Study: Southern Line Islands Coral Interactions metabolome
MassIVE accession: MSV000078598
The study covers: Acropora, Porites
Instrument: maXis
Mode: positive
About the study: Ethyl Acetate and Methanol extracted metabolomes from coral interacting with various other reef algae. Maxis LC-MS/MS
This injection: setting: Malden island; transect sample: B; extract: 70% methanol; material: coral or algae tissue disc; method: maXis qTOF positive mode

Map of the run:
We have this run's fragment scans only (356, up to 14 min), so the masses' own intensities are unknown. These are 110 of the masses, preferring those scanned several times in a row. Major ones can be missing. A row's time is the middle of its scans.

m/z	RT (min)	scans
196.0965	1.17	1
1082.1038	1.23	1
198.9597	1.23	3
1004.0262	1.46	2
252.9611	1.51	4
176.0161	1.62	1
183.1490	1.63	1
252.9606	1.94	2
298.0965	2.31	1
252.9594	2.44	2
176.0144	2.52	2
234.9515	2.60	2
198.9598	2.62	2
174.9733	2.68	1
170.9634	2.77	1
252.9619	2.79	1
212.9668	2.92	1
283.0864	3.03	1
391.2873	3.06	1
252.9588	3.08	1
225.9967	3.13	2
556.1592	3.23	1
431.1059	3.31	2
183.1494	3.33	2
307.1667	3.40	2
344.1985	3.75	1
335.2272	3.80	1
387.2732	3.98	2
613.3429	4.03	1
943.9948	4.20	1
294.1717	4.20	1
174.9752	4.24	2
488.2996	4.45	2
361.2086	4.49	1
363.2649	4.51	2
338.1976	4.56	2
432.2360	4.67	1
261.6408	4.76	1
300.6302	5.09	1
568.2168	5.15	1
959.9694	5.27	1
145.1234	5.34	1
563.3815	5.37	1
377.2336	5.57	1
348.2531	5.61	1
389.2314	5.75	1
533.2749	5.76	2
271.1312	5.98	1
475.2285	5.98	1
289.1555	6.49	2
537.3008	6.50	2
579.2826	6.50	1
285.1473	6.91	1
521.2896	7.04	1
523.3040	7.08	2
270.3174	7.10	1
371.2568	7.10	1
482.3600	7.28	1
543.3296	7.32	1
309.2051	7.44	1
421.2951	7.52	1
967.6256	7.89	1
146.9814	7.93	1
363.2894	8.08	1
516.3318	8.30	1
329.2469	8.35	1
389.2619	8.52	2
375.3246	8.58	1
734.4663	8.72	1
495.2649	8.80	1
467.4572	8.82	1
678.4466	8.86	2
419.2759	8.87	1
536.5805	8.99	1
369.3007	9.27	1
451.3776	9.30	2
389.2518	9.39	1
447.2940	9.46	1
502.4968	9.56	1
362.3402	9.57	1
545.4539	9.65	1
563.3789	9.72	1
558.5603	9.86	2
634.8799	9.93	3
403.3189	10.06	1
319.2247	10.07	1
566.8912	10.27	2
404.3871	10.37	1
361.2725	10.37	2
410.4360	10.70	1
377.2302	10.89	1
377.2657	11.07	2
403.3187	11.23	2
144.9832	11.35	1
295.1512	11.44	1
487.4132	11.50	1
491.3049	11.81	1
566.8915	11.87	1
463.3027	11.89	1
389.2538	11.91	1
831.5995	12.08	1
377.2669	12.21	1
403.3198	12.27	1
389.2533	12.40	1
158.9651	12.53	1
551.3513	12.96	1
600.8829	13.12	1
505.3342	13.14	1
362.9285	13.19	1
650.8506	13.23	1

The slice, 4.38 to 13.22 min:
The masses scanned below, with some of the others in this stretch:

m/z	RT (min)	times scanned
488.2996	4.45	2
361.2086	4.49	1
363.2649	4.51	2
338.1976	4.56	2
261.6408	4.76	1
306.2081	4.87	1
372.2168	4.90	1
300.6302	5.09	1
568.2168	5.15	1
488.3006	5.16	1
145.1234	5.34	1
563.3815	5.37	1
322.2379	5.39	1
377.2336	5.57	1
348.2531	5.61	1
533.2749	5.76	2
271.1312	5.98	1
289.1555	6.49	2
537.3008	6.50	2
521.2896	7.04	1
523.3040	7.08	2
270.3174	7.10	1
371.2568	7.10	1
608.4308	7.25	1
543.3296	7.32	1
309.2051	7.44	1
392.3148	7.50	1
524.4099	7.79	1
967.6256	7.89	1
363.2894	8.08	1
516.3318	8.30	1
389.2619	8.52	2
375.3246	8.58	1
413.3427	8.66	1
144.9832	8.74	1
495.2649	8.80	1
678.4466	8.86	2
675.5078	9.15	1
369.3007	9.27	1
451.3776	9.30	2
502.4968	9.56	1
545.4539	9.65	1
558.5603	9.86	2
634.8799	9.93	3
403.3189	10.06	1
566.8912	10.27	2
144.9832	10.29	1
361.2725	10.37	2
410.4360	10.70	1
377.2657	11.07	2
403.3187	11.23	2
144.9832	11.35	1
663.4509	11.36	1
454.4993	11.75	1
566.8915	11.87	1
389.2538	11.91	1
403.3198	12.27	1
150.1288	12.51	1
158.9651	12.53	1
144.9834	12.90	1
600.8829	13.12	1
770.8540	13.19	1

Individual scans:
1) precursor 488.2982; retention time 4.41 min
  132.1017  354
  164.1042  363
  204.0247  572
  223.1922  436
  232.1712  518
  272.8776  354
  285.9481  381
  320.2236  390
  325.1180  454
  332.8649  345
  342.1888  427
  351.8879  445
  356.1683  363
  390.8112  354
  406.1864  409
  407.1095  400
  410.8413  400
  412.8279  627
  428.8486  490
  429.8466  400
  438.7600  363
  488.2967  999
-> Ion formula probably C26H43NNaO6+. Another ion of the same compound would help confirm this. Some main peaks are unassigned, so the spectrum may be mixed.

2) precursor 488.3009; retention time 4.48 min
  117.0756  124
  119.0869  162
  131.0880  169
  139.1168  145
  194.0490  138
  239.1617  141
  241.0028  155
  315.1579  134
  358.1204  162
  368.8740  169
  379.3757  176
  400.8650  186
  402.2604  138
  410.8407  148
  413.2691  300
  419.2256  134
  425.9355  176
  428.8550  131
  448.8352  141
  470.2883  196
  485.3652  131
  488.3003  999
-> Ion formula probably C26H43NNaO6+. Another ion of the same compound would help confirm this. Some main peaks are unassigned, so the spectrum may be mixed.

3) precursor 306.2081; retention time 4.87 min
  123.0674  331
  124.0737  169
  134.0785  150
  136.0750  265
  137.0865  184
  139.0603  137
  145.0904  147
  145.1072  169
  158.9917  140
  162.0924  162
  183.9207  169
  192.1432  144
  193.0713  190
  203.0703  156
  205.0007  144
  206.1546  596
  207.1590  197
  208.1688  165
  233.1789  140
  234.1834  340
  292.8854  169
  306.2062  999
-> Ion formula probably C18H28NO3+. Some main peaks are unassigned, so the spectrum may be mixed.

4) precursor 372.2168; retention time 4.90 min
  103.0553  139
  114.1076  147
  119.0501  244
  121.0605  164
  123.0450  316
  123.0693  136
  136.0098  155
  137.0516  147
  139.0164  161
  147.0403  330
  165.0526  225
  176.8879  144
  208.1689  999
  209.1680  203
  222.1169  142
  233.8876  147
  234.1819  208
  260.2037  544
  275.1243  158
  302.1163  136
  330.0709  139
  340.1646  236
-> Ion formula probably C22H30NO4+. Some main peaks are unassigned, so the spectrum may be mixed.

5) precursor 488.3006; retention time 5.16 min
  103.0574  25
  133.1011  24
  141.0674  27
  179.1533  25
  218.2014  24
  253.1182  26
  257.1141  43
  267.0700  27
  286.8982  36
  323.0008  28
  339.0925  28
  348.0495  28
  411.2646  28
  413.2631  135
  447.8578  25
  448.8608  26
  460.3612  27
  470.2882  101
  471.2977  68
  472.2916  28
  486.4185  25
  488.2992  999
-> Ion formula probably C26H43NNaO6+. Likely class: Steroids and steroid derivatives.
Fragment ions:
- 488.2992 = C26H43NNaO6+ precursor
- 470.2882 = C26H41NNaO5+ (H2O lost)
- 413.2631 = C24H38NaO4+ (C2H5NO2 lost)
- 257.1141 = C14H18NaO3+
- 253.1182 = C15H18NaO2+
- 133.1011 = C10H13+

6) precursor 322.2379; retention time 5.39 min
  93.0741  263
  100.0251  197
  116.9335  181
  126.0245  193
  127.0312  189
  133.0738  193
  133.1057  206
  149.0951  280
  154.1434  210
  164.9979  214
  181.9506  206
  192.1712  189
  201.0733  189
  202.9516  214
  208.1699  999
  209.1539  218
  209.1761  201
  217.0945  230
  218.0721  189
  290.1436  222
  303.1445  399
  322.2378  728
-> Ion formula probably C19H32NO3+. Some main peaks are unassigned, so the spectrum may be mixed.

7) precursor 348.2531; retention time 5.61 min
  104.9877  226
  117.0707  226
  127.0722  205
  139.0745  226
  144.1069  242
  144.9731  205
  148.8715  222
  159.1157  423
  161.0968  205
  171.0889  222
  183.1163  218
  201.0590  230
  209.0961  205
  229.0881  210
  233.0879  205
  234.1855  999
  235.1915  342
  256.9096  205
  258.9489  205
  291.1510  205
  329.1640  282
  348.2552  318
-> Ion formula probably C21H34NO3+. Some main peaks are unassigned, so the spectrum may be mixed.

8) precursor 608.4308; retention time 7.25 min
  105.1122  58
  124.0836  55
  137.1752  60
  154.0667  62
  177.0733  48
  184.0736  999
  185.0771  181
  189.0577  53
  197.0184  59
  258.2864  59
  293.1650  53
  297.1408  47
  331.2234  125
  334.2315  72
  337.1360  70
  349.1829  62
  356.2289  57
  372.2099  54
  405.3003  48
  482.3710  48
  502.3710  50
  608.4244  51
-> Tentatively the lipid PC 23:0 (C31H62NO8P, [M+H]+).
Fragment ions:
- 608.4244 = C31H63NO8P+ precursor
- 331.2234 = C21H31O3+
- 154.0667 = C11H8N+

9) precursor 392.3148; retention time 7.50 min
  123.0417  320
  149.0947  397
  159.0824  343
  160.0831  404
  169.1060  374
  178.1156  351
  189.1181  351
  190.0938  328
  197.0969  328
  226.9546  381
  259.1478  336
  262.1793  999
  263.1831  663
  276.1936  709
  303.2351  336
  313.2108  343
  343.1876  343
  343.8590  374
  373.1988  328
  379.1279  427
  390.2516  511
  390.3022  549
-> Ion formula probably C24H42NO3+. Some main peaks are unassigned, so the spectrum may be mixed.

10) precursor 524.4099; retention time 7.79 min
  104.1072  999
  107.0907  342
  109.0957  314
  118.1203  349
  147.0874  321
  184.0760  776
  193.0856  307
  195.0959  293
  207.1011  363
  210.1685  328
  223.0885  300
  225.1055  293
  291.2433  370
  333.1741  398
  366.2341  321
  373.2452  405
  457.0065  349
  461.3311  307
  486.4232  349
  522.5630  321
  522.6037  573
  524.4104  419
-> Ion formula probably C27H59NO6P+.

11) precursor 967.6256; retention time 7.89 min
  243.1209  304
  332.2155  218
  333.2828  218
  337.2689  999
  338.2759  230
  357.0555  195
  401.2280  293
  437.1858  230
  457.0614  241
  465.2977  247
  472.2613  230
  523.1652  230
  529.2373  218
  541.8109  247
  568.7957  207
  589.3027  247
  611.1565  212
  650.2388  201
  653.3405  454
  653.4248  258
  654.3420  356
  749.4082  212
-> Tentatively the lipid PI 44:6 (C53H91O13P, [M+H]+).
Fragment ions:
- 653.3405 = C34H54O10P+
- 243.1209 = C12H19O5+

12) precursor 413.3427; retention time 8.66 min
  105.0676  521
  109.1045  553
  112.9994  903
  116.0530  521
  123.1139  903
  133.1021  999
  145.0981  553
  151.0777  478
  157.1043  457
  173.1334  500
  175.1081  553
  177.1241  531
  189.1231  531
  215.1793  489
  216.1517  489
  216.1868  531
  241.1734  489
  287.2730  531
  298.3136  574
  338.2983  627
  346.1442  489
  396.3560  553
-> Ion formula probably C28H45O2+. Some main peaks are unassigned, so the spectrum may be mixed.

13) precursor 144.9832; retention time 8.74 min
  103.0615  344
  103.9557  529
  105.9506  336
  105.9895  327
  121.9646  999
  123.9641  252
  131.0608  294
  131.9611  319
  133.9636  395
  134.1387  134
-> Ion formula probably C5H2N2NaS+. The call may need more than this one scan. Some main peaks are unassigned, so the spectrum may be mixed.

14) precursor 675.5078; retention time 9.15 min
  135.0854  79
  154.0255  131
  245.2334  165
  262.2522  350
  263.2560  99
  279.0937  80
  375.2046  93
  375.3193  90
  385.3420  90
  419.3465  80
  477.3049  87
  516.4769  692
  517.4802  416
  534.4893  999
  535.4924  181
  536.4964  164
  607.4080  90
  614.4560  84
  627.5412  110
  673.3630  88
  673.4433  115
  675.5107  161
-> Ion C36H72N2O7P+, likely [M+H]+ of C36H71N2O7P; structure open. Likely class: Organic phosphoric acids and derivatives.
Fragment ions:
- 675.5107 = C36H72N2O7P+ precursor
- 614.4560 = C34H65NO6P+ (C2H7NO lost)
- 534.4893 = C34H64NO3+ (C2H8NO4P lost)
- 516.4769 = C34H62NO2+
- 477.3049 = C23H46N2O6P+ (C13H26O lost)
- 385.3420 = C22H45N2O3+
- 375.3193 = C20H43N2O4+
- 375.2046 = C17H32N2O5P+
- 262.2522 = C18H32N+
- 154.0255 = C3H9NO4P+

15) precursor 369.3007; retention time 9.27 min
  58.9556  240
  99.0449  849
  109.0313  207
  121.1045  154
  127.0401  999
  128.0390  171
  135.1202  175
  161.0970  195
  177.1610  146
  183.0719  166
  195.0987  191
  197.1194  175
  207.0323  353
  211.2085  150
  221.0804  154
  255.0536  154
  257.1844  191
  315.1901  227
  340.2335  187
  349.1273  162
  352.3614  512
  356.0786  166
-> Ion formula probably C22H41O4+. Some main peaks are unassigned, so the spectrum may be mixed.

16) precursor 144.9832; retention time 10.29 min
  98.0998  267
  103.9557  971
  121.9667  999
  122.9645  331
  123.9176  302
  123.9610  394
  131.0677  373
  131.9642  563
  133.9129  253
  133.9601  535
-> Likely inorganic or metal-containing ion.

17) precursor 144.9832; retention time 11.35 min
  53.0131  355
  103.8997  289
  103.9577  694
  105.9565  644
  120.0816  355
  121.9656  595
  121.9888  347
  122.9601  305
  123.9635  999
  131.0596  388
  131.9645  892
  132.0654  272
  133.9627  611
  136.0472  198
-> Likely inorganic or metal-containing ion.

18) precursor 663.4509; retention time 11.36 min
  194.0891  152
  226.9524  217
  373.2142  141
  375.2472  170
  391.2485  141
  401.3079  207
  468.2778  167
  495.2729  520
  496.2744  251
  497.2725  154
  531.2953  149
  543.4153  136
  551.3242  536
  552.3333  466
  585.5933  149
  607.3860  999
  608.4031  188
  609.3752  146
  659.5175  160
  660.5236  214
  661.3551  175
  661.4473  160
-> Tentatively Tris(2,4-di-tert-butylphenyl)phosphate, CC(C)(C)c1ccc(OP(=O)(Oc2ccc(C(C)(C)C)cc2C(C)(C)C)Oc2ccc(C(C)(C)C)cc2C(C)(C)C)c(C(C)(C)C)c1 or a related isomer (C42H63O4P, [M+H]+).

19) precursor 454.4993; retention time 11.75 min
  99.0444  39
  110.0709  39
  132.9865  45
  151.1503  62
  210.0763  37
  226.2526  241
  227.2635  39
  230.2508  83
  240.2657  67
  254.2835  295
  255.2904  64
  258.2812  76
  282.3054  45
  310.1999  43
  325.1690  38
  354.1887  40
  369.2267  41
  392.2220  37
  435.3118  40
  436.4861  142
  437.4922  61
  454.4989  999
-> Ion formula probably C30H64NO+.

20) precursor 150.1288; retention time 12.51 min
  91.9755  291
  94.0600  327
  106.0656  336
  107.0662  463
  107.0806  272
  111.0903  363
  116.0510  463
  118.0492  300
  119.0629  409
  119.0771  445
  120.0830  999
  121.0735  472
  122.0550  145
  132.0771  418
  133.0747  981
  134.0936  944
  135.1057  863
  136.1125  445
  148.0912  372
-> Ion formula probably C10H16N+. Some main peaks are unassigned, so the spectrum may be mixed.

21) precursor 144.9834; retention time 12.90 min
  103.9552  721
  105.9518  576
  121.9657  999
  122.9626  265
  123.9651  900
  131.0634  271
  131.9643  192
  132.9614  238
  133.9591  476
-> Likely inorganic or metal-containing ion.

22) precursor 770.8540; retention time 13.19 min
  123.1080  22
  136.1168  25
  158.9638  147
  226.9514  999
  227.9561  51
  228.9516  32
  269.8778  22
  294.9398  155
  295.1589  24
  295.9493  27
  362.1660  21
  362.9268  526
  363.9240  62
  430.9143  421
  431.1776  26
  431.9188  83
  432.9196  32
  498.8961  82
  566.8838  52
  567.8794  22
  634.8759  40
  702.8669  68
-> Likely salt cluster ion.

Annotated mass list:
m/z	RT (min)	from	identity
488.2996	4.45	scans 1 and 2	tentatively C26H43NNaO6+ (the spectrum may be mixed)
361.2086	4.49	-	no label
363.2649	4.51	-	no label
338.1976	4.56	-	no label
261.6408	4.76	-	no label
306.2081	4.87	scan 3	tentatively C18H28NO3+ (the spectrum may be mixed)
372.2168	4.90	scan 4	tentatively C22H30NO4+ (the spectrum may be mixed)
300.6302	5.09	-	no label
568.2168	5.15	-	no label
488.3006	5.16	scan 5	tentatively C26H43NNaO6+
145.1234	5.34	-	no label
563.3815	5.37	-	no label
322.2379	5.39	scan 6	tentatively C19H32NO3+ (the spectrum may be mixed)
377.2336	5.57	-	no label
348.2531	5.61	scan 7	tentatively C21H34NO3+ (the spectrum may be mixed)
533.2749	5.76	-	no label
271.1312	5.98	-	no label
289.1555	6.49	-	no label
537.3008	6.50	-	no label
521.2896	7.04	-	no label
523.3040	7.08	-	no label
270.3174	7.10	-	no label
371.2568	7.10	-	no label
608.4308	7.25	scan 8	tentatively PC 23:0, C31H62NO8P [M+H]+
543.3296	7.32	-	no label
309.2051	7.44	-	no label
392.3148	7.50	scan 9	tentatively C24H42NO3+ (the spectrum may be mixed)
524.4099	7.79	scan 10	tentatively C27H59NO6P+
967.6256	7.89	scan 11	tentatively PI 44:6, C53H91O13P [M+H]+
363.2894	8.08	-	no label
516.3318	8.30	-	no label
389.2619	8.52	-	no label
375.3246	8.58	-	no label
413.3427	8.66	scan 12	tentatively C28H45O2+ (the spectrum may be mixed)
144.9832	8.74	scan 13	tentatively C5H2N2NaS+ (the spectrum may be mixed)
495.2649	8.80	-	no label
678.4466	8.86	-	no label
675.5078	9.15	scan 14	probably C36H71N2O7P [M+H]+
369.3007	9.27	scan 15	tentatively C22H41O4+ (the spectrum may be mixed)
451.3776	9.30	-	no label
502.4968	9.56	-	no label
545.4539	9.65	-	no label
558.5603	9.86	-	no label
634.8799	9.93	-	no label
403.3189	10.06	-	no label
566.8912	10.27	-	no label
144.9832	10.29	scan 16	probably an inorganic or metal-containing ion
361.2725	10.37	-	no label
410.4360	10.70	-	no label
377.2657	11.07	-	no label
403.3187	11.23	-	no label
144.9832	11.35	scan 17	probably an inorganic or metal-containing ion
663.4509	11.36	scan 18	tentatively Tris(2,4-di-tert-butylphenyl)phosphate or an isomer, C42H63O4P [M+H]+, usually a lab contaminant
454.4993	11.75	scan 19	tentatively C30H64NO+
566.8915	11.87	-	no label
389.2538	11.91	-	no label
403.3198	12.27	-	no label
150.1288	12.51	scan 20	tentatively C10H16N+ (the spectrum may be mixed)
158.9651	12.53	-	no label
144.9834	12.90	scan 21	probably an inorganic or metal-containing ion
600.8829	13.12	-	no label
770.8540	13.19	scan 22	probably a salt cluster ion